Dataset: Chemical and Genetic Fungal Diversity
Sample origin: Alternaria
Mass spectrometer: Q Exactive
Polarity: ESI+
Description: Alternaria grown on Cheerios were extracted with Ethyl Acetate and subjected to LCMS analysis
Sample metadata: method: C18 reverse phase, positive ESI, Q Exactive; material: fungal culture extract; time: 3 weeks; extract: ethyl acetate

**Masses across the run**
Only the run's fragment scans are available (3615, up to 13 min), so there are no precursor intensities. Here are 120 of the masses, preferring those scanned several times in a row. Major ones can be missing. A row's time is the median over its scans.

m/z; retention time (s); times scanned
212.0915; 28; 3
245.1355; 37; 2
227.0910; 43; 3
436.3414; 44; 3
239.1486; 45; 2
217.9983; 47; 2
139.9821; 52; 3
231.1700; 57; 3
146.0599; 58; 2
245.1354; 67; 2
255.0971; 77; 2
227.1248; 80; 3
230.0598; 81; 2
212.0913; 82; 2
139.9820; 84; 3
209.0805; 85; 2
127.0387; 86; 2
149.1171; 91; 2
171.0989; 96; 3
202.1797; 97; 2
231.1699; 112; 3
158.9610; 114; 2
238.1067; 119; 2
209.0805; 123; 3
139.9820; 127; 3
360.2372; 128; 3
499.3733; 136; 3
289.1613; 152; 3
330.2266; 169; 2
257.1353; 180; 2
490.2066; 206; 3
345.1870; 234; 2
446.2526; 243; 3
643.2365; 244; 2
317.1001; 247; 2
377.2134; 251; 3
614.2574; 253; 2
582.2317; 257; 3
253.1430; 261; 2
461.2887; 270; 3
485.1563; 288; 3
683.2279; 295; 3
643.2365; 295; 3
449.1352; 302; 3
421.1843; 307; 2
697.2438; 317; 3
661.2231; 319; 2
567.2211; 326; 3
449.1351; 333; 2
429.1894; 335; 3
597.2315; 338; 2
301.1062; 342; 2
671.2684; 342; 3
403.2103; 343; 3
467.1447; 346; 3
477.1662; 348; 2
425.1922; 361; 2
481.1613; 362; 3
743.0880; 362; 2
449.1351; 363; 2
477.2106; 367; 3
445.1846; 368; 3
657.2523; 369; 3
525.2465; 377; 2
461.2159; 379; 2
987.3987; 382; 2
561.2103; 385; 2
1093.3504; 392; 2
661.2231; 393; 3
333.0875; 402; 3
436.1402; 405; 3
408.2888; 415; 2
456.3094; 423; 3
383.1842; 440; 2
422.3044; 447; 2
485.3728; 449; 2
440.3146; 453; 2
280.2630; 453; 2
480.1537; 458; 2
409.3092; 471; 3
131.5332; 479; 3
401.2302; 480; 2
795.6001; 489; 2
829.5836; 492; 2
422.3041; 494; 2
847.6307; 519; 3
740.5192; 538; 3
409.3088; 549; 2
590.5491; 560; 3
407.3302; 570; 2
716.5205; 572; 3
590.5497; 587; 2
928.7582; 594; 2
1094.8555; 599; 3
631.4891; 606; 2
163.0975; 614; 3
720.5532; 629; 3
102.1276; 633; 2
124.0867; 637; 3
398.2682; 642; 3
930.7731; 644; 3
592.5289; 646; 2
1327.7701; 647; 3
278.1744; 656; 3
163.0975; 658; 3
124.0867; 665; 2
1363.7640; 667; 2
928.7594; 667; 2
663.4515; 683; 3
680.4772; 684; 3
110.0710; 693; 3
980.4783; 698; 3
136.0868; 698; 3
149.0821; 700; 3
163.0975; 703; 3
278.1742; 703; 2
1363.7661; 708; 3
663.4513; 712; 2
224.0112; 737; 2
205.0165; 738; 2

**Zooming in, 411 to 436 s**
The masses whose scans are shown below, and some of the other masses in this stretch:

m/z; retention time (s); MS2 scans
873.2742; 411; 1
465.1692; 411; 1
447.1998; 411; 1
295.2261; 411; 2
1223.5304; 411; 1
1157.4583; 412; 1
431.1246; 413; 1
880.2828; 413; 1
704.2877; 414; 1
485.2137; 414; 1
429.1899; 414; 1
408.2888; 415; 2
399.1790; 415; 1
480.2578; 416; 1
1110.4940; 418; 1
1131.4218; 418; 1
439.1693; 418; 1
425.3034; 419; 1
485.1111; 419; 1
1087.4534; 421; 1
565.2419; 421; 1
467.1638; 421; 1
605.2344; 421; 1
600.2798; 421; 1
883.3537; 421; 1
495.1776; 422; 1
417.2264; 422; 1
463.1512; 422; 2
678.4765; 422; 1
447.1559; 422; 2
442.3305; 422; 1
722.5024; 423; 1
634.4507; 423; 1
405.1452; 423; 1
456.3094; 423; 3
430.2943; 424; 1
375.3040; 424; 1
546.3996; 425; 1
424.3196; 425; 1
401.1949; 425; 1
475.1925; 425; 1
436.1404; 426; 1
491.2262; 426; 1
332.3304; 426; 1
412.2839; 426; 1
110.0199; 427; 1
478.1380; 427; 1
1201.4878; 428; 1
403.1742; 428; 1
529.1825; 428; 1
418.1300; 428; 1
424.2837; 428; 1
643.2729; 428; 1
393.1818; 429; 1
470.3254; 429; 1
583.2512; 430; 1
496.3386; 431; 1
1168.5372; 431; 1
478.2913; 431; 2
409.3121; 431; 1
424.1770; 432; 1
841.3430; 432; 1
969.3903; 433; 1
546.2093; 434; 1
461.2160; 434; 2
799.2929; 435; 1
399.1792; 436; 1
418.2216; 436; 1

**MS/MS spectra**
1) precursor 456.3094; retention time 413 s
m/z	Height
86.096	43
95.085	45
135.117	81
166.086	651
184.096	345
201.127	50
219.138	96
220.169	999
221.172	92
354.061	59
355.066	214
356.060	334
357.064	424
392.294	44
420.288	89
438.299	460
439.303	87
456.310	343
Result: The ion is C28H42NO4+. Confidence 0.99.
Peaks: 456.310 = C28H42NO4+ (precursor); 438.299 = C28H40NO3+ (loss of H2O); 420.288 = C28H38NO2+ (loss of 2 H2O); 392.294 = C27H38NO+ (loss of CH2O2 + H2O); 220.169 = C14H22NO+; 219.138 = C14H19O2+; 201.127 = C14H17O+; 184.096 = C9H14NO3+; 166.086 = C9H12NO2+; 135.117 = C10H15+; 95.085 = C7H11+; 86.096 = C5H12N+

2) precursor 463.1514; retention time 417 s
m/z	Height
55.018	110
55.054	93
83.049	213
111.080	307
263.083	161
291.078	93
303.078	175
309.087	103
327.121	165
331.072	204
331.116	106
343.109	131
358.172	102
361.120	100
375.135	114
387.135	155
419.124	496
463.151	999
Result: Best ion formula, uncertain: C24H28ClO7+. Confidence 0.77.
Peaks: 463.151 = C24H28ClO7+ (precursor); 419.124 = C22H24ClO6+ (loss of C2H4O); 387.135 = C22H24ClO4+ (loss of C2H4O3); 375.135 = C21H24ClO4+ (loss of C3H4O3); 361.120 = C20H22ClO4+; 343.109 = C20H20ClO3+; 331.116 = C18H19O6+; 331.072 = C18H16ClO4+; 327.121 = C19H19O5+; 309.087 = C16H18ClO4+; 303.078 = C17H16ClO3+; 291.078 = C16H16ClO3+; 263.083 = C15H16ClO2+; 111.080 = C7H11O+; 83.049 = C5H7O+; 55.054 = C4H7+; 55.018 = C3H3O+

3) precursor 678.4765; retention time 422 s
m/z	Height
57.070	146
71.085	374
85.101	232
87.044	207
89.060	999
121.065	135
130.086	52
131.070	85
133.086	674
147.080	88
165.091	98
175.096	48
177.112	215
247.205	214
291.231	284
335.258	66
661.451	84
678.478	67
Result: The ion is C35H68NO11+. Confidence 0.99.
Peaks: 678.478 = C35H68NO11+ (precursor); 661.451 = C35H65O11+ (loss of NH3); 335.258 = C21H35O3+; 291.231 = C19H31O2+; 247.205 = C17H27O+; 177.112 = C8H17O4+; 175.096 = C8H15O4+; 165.091 = C10H13O2+; 147.080 = C10H11O+; 133.086 = C6H13O3+; 131.070 = C6H11O3+; 121.065 = C8H9O+; 89.060 = C4H9O2+; 87.044 = C4H7O2+; 85.101 = C6H13+; 71.085 = C5H11+; 57.070 = C4H9+

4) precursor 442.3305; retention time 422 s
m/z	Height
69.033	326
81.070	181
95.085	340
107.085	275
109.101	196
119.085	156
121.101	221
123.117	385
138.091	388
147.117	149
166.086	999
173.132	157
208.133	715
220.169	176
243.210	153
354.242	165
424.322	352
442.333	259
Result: Ion C28H44NO3+, likely [M+H]+ of C28H43NO3; structure open. Confidence 0.76.
Peaks: 442.333 = C28H44NO3+ (precursor); 424.322 = C28H42NO2+ (loss of H2O); 354.242 = C23H32NO2+ (loss of C5H12O); 243.210 = C18H27+; 220.169 = C14H22NO+; 208.133 = C12H18NO2+; 173.132 = C13H17+; 166.086 = C9H12NO2+; 147.117 = C11H15+; 138.091 = C8H12NO+; 123.117 = C9H15+; 121.101 = C9H13+; 119.085 = C9H11+; 109.101 = C8H13+; 107.085 = C8H11+; 95.085 = C7H11+; 81.070 = C6H9+; 69.033 = C4H5O+

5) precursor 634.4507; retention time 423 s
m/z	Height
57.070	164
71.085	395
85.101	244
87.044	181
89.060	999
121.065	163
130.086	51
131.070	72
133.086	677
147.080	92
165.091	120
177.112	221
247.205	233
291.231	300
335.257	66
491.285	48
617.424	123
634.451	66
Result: The ion is C33H64NO10+. Confidence 1.00.
Peaks: 634.451 = C33H64NO10+ (precursor); 617.424 = C33H61O10+ (loss of NH3); 491.285 = C24H43O10+; 335.257 = C21H35O3+; 291.231 = C19H31O2+; 247.205 = C17H27O+; 177.112 = C8H17O4+; 165.091 = C10H13O2+; 147.080 = C10H11O+; 133.086 = C6H13O3+; 131.070 = C6H11O3+; 121.065 = C8H9O+; 89.060 = C4H9O2+; 87.044 = C4H7O2+; 85.101 = C6H13+; 71.085 = C5H11+; 57.070 = C4H9+

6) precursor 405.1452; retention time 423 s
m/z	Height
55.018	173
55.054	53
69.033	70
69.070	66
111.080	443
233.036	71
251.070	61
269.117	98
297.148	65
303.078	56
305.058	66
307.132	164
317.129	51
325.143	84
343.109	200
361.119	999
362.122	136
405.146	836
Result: Ranked ion formulas (unconfirmed): C21H26O6P+ 0.62. Top candidate: [M+H]+ of C21H25O6P. Under C21H26O6P+: fragments: 361.119 C19H22O5P+, 343.109 C19H20O4P+, 317.129 C18H22O3P+, 307.132 C20H19O3+, 305.058 C15H14O5P+, 303.078 C16H16O4P+, 297.148 C19H21O3+, 269.117 C17H17O3+, 251.070 C16H11O3+, 233.036 C12H10O3P+, 111.080 C7H11O+, 69.070 C5H9+, 69.033 C4H5O+, 55.054 C4H7+, 55.018 C3H3O+. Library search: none.

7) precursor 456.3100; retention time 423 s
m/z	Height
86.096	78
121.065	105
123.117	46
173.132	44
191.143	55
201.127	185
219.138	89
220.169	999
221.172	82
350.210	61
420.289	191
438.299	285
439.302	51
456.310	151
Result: The ion is C28H42NO4+. Confidence 1.00.
Peaks: 456.310 = C28H42NO4+ (precursor); 438.299 = C28H40NO3+ (loss of H2O); 420.289 = C28H38NO2+ (loss of 2 H2O); 220.169 = C14H22NO+; 219.138 = C14H19O2+; 201.127 = C14H17O+; 191.143 = C13H19O+; 173.132 = C13H17+; 123.117 = C9H15+; 121.065 = C8H9O+; 86.096 = C5H12N+

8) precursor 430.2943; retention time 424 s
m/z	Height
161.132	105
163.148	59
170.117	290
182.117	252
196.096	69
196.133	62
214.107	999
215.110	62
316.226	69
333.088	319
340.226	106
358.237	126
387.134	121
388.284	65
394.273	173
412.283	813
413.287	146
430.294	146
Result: [M+H]+ of C26H39NO4; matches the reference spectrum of CCC(C)c1c(O)c(C(=O)C2C3C(C)CC(C)CC3C=CC2C2(C)OC2C)c(O)n1C.
Peaks: 430.294 = C26H40NO4+ (precursor); 412.283 = C26H38NO3+ (loss of H2O); 394.273 = C26H36NO2+ (loss of 2 H2O); 388.284 = C24H38NO3+ (loss of C2H2O); 358.237 = C22H32NO3+ (piece *C1C=CC2CC(C)CC(C)C2C1C(=O)c1c(O)c(C(C)CC)n(C)c1O); 340.226 = C22H30NO2+ (loss of C4H10O2); 316.226 = C20H30NO2+; 214.107 = C10H16NO4+; 196.133 = C11H18NO2+; 196.096 = C10H14NO3+ (piece *C(=O)c1c(O)c(C(C)CC)n(C)c1O); 182.117 = C10H16NO2+; 170.117 = C9H16NO2+ (piece *c1c(O)c(C(C)CC)n(C)c1O); 163.148 = C12H19+; 161.132 = C12H17+

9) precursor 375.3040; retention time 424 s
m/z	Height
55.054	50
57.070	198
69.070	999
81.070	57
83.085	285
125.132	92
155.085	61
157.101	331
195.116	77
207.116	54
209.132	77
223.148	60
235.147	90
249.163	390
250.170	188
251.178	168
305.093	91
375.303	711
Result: The ion is C28H39+. Confidence 1.00.
Peaks: 375.303 = C28H39+ (precursor); 251.178 = C19H23+; 250.170 = C19H22+•; 249.163 = C19H21+; 235.147 = C18H19+; 223.148 = C17H19+; 209.132 = C16H17+; 207.116 = C16H15+; 195.116 = C15H15+; 157.101 = C12H13+; 155.085 = C12H11+; 125.132 = C9H17+; 83.085 = C6H11+; 81.070 = C6H9+; 69.070 = C5H9+; 57.070 = C4H9+; 55.054 = C4H7+

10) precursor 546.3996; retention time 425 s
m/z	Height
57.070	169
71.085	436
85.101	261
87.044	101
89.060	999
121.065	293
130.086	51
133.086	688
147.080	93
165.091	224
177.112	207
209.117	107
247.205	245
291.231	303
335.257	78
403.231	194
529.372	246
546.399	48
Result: The ion is C29H56NO8+. Confidence 1.00. Likely class: Benzene and substituted derivatives.
Peaks: 546.399 = C29H56NO8+ (precursor); 529.372 = C29H53O8+ (loss of NH3); 403.231 = C20H35O8+; 291.231 = C19H31O2+; 247.205 = C17H27O+; 209.117 = C12H17O3+; 165.091 = C10H13O2+; 147.080 = C10H11O+; 121.065 = C8H9O+; 87.044 = C4H7O2+; 85.101 = C6H13+; 71.085 = C5H11+; 57.070 = C4H9+

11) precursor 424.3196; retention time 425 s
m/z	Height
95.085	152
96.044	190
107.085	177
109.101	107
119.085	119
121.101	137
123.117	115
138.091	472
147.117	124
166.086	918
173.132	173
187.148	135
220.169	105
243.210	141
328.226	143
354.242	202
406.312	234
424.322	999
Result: The ion is C28H42NO2+. Confidence 0.98.
Peaks: 424.322 = C28H42NO2+ (precursor); 406.312 = C28H40NO+ (loss of H2O); 354.242 = C23H32NO2+ (loss of C5H10); 328.226 = C21H30NO2+ (loss of C7H12); 243.210 = C18H27+; 220.169 = C14H22NO+; 187.148 = C14H19+; 173.132 = C13H17+; 166.086 = C9H12NO2+; 147.117 = C11H15+; 138.091 = C8H12NO+; 123.117 = C9H15+; 121.101 = C9H13+; 119.085 = C9H11+; 109.101 = C8H13+; 107.085 = C8H11+; 96.044 = C5H6NO+; 95.085 = C7H11+

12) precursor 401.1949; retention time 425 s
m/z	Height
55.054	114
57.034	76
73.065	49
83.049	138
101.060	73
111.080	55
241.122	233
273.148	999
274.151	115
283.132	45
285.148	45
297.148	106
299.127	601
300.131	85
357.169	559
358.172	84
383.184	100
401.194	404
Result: The ion is C23H29O6+. Confidence 1.00.
Peaks: 401.194 = C23H29O6+ (precursor); 383.184 = C23H27O5+ (loss of H2O); 357.169 = C21H25O5+ (loss of C2H4O); 299.127 = C18H19O4+; 297.148 = C19H21O3+; 285.148 = C18H21O3+; 283.132 = C18H19O3+; 273.148 = C17H21O3+; 241.122 = C16H17O2+; 111.080 = C7H11O+; 101.060 = C5H9O2+; 83.049 = C5H7O+; 73.065 = C4H9O+; 57.034 = C3H5O+; 55.054 = C4H7+

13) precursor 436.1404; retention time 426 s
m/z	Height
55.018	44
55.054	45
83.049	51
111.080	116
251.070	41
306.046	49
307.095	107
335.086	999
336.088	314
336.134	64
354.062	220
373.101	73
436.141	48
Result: Small ions: 111.080 C7H11O+, 83.049 C5H7O+. Formula: undetermined. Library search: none.

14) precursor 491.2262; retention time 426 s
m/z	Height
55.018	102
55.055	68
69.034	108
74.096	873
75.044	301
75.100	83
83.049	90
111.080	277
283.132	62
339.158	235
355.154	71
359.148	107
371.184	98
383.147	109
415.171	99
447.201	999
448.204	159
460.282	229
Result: Small ions: 111.080 C7H11O+, 83.049 C5H7O+, 75.044 C3H7O2+, 74.096 C4H12N+, 69.034 C4H5O+, 55.055 C4H7+, 55.018 C3H3O+. Formula: undetermined. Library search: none.

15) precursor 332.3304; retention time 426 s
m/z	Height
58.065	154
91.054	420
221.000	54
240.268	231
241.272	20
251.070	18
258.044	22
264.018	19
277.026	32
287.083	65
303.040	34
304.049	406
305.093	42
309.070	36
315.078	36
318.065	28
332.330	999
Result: The ion is C23H42N+. Confidence 1.00. Likely class: Benzene and substituted derivatives.
Peaks: 332.330 = C23H42N+ (precursor); 240.268 = C16H34N+ (loss of C7H8); 91.054 = C7H7+; 58.065 = C3H8N+

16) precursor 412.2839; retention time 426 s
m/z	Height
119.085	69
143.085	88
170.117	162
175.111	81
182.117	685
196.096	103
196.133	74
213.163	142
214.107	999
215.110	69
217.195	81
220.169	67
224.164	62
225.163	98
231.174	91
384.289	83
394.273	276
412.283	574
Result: The ion is C26H38NO3+. Confidence 0.99. Likely class: Prenol lipids.
Peaks: 412.283 = C26H38NO3+ (precursor); 394.273 = C26H36NO2+ (loss of H2O); 384.289 = C25H38NO2+ (loss of CO); 231.174 = C16H23O+; 225.163 = C17H21+; 224.164 = C13H22NO2+; 220.169 = C14H22NO+; 217.195 = C16H25+; 213.163 = C16H21+; 196.133 = C11H18NO2+; 196.096 = C10H14NO3+; 182.117 = C10H16NO2+; 175.111 = C12H15O+; 170.117 = C9H16NO2+; 143.085 = C11H11+; 119.085 = C9H11+

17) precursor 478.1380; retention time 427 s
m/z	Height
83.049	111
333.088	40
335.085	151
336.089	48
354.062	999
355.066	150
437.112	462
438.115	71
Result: Small ions: 83.049 C5H7O+. Ranked ion formulas (unconfirmed): C19H28NO11S+ 0.10. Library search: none.

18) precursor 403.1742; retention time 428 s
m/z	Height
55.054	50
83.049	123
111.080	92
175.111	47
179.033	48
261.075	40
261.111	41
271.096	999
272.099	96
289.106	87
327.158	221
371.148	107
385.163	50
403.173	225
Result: Ion C22H27O7+, likely [M+H]+ of C22H26O7; structure open. Confidence 0.93.
Candidates for C22H26O7 [M+H]+, with the chance of each: CCC(C)(O)CC(=O)OC(CC=C(C)C)C1=CC(=O)c2c(O)ccc(O)c2C1=O, p=19%; CCC(COC(CC=C(C)C)C1=CC(=O)c2c(O)ccc(O)c2C1=O)OC(C)=O, p=8%; not listed, p=73%
Peaks: 403.173 = C22H27O7+ (precursor); 385.163 = C22H25O6+ (loss of H2O); 371.148 = C21H23O6+ (loss of CH4O); 327.158 = C20H23O4+ (loss of C2H4O3); 289.106 = C16H17O5+; 271.096 = C16H15O4+; 261.111 = C15H17O4+; 261.075 = C14H13O5+; 179.033 = C9H7O4+; 175.111 = C12H15O+; 111.080 = C7H11O+; 83.049 = C5H7O+; 55.054 = C4H7+

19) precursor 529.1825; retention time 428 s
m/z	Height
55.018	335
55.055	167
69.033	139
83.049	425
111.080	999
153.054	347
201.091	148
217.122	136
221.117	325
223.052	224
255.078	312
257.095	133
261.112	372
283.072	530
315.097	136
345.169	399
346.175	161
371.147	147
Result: Small ions: 153.054 C8H9O3+, 111.080 C7H11O+, 83.049 C5H7O+, 69.033 C4H5O+, 55.055 C4H7+, 55.018 C3H3O+. Ranked ion formulas (unconfirmed): C29H30NaO8+ 0.13. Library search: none.

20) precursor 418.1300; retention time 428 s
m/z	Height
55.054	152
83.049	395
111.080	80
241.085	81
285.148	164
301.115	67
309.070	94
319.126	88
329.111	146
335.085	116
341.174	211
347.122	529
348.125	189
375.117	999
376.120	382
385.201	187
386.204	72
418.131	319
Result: Small ions: 111.080 C7H11O+, 83.049 C5H7O+, 55.054 C4H7+. Ranked ion formulas (unconfirmed): C15H25NNaO11+ 0.13. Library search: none.

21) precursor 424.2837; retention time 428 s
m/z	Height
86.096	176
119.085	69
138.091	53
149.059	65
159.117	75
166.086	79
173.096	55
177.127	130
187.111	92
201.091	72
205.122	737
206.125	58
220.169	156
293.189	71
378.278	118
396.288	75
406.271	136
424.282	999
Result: The ion is C27H38NO3+. Confidence 1.00.
Peaks: 424.282 = C27H38NO3+ (precursor); 396.288 = C26H38NO2+ (loss of CO); 378.278 = C26H36NO+ (loss of CH2O2); 293.189 = C21H25O+; 220.169 = C14H22NO+; 205.122 = C13H17O2+; 201.091 = C13H13O2+; 187.111 = C13H15O+; 177.127 = C12H17O+; 173.096 = C12H13O+; 166.086 = C9H12NO2+; 159.117 = C12H15+; 149.059 = C9H9O2+; 138.091 = C8H12NO+; 119.085 = C9H11+; 86.096 = C5H12N+

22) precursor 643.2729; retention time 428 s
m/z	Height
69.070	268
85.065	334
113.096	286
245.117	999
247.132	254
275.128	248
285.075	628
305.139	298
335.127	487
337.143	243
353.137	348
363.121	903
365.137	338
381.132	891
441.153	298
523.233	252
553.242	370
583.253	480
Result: The ion is C34H43O12+. Confidence 0.95.
Candidates for C34H42O12 [M+H]+, with the chance of each: didehydrocochliodone A, CC(=O)OC1(C)C(=O)C(C2=C3CC4(CCCC(C)O4)OCC3C(=O)C(C)(OC(C)=O)C2=O)=C2CC3(CCCC(C)O3)OCC2C1=O, p=42%; not listed, p=58%
Peaks: 583.253 = C32H39O10+ (loss of C2H4O2); 553.242 = C31H37O9+ (loss of C3H6O3); 523.233 = C30H35O8+; 441.153 = C24H25O8+; 381.132 = C22H21O6+; 365.137 = C22H21O5+; 363.121 = C22H19O5+; 353.137 = C21H21O5+; 337.143 = C21H21O4+; 335.127 = C21H19O4+; 305.139 = C17H21O5+; 285.075 = C16H13O5+; 275.128 = C16H19O4+; 247.132 = C15H19O3+; 245.117 = C15H17O3+; 113.096 = C7H13O+; 85.065 = C5H9O+; 69.070 = C5H9+

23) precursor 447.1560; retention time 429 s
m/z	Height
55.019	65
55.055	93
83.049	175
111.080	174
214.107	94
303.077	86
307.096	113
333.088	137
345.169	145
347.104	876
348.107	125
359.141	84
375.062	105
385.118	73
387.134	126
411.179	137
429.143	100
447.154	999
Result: Ion C24H28ClO6+, likely [M+H]+ of C24H27ClO6; structure open. Confidence 0.92.
Peaks: 447.154 = C24H28ClO6+ (precursor); 411.179 = C24H27O6+ (loss of HCl); 387.134 = C22H24ClO4+ (loss of C2H4O2); 385.118 = C22H22ClO4+ (loss of C2H6O2); 375.062 = C19H16ClO6+ (loss of C5H12); 359.141 = C21H24ClO3+ (loss of C3H4O3); 347.104 = C19H20ClO4+; 345.169 = C20H25O5+; 333.088 = C18H18ClO4+; 303.077 = C17H16ClO3+; 111.080 = C7H11O+; 83.049 = C5H7O+; 55.055 = C4H7+; 55.019 = C3H3O+

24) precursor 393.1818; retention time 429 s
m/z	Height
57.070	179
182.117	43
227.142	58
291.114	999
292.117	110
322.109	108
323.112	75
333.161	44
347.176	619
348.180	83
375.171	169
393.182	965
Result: Ion C22H30ClO4+, likely [M+H]+ of C22H29ClO4; structure open. Confidence 0.92.
Peaks: 393.182 = C22H30ClO4+ (precursor); 375.171 = C22H28ClO3+ (loss of H2O); 347.176 = C21H28ClO2+ (loss of CH2O2); 333.161 = C20H26ClO2+ (loss of C2H4O2); 291.114 = C17H20ClO2+; 227.142 = C16H19O+; 57.070 = C4H9+

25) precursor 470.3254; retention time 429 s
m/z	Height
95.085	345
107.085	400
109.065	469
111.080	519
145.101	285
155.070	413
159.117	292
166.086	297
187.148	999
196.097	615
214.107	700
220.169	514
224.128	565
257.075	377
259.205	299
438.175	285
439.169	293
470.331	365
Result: Best ion formula, uncertain: C29H44NO4+. Confidence 0.83.
Peaks: 259.205 = C18H27O+; 224.128 = C12H18NO3+; 220.169 = C14H22NO+; 214.107 = C10H16NO4+; 196.097 = C10H14NO3+; 187.148 = C14H19+; 166.086 = C9H12NO2+; 159.117 = C12H15+; 155.070 = C8H11O3+; 145.101 = C11H13+; 111.080 = C7H11O+; 109.065 = C7H9O+; 107.085 = C8H11+; 95.085 = C7H11+

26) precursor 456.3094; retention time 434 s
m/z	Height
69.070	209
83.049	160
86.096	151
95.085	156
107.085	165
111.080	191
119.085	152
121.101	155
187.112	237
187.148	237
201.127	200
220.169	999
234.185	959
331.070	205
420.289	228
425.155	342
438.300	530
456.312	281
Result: The ion is C28H42NO4+. Confidence 0.98.
Peaks: 456.312 = C28H42NO4+ (precursor); 438.300 = C28H40NO3+ (loss of H2O); 420.289 = C28H38NO2+ (loss of 2 H2O); 234.185 = C15H24NO+; 220.169 = C14H22NO+; 201.127 = C14H17O+; 187.148 = C14H19+; 187.112 = C13H15O+; 121.101 = C9H13+; 119.085 = C9H11+; 111.080 = C7H11O+; 107.085 = C8H11+; 95.085 = C7H11+; 86.096 = C5H12N+; 83.049 = C5H7O+; 69.070 = C5H9+

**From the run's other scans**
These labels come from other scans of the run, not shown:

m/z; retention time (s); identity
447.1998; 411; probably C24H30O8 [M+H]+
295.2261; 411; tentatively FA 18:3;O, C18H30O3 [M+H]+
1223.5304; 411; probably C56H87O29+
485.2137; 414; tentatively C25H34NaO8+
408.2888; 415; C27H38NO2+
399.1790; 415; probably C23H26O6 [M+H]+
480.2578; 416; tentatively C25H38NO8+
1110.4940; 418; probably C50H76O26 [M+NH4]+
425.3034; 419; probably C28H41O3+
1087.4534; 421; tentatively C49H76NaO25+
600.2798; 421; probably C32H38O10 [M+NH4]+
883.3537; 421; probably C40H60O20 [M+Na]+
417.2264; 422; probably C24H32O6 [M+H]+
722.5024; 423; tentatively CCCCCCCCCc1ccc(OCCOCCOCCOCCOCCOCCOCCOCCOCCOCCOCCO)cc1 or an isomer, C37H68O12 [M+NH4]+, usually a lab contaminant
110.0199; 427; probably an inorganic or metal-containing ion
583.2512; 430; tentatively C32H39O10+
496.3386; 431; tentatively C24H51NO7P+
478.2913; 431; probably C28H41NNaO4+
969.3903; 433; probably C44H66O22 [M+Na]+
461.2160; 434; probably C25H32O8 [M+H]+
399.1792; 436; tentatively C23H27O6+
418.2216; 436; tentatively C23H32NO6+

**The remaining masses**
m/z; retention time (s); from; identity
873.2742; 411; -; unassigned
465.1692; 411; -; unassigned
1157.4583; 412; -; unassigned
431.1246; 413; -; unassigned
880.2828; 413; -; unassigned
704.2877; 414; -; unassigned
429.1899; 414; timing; probably [M+H-H2O]+ of the molecule that gives 447.1998 (C24H30O8)
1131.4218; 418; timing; probably [M+K]+ of the molecule that gives 1110.4940 (C50H76O26)
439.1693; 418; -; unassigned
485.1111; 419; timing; probably [M+K]+ of the molecule that gives 447.1559 (C24H27ClO6)
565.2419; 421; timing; probably [M+H-H2O]+ of the molecule that gives 600.2798 (C32H38O10)
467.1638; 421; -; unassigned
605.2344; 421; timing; probably [M+Na]+ of the molecule that gives 600.2798 (C32H38O10)
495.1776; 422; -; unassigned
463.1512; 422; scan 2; tentatively C24H28ClO7+
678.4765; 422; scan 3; C35H68NO11+
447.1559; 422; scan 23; probably C24H27ClO6 [M+H]+
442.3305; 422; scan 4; probably C28H43NO3 [M+H]+
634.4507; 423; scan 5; C33H64NO10+
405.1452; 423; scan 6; unassigned
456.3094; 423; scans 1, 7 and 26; C28H42NO4+
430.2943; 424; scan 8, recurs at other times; putatively CCC(C)c1c(O)c(C(=O)C2C3C(C)CC(C)CC3C=CC2C2(C)OC2C)c(O)n1C, C26H39NO4 [M+H]+ (perhaps background, or a peak's tail)
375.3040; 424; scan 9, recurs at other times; C28H39+ (perhaps background, or a peak's tail)
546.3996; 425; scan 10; C29H56NO8+
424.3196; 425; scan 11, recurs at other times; C28H42NO2+ (perhaps background, or a peak's tail)
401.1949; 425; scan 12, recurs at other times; C23H29O6+ (perhaps background, or a peak's tail)
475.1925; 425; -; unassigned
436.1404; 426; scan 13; unassigned
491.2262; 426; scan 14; unassigned
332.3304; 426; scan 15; C23H42N+
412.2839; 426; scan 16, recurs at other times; C26H38NO3+ (perhaps background, or a peak's tail)
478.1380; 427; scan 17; unassigned
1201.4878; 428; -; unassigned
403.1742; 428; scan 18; probably C22H26O7 [M+H]+
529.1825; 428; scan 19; unassigned
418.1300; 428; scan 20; unassigned
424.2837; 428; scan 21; C27H38NO3+
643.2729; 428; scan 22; C34H43O12+
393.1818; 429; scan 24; probably C22H29ClO4 [M+H]+
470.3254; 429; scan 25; tentatively C29H44NO4+
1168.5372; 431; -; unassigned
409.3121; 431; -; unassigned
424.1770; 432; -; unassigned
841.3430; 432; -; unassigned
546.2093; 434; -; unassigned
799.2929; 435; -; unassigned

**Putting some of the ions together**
- At 411 s, 2 masses probably come from one molecule, C24H30O8: 447.1998 [M+H]+ and 429.1899 [M+H-H2O]+.
- At 418 s, 2 masses probably come from one molecule, C50H76O26: 1110.4940 [M+NH4]+ and 1131.4218 [M+K]+.
- At 421 s, 3 masses probably come from one molecule, C32H38O10: 600.2798 [M+NH4]+, 605.2344 [M+Na]+ and 565.2419 [M+H-H2O]+.
- At 422 s, 2 masses probably come from one molecule, C24H27ClO6: 447.1559 [M+H]+ and 485.1111 [M+K]+.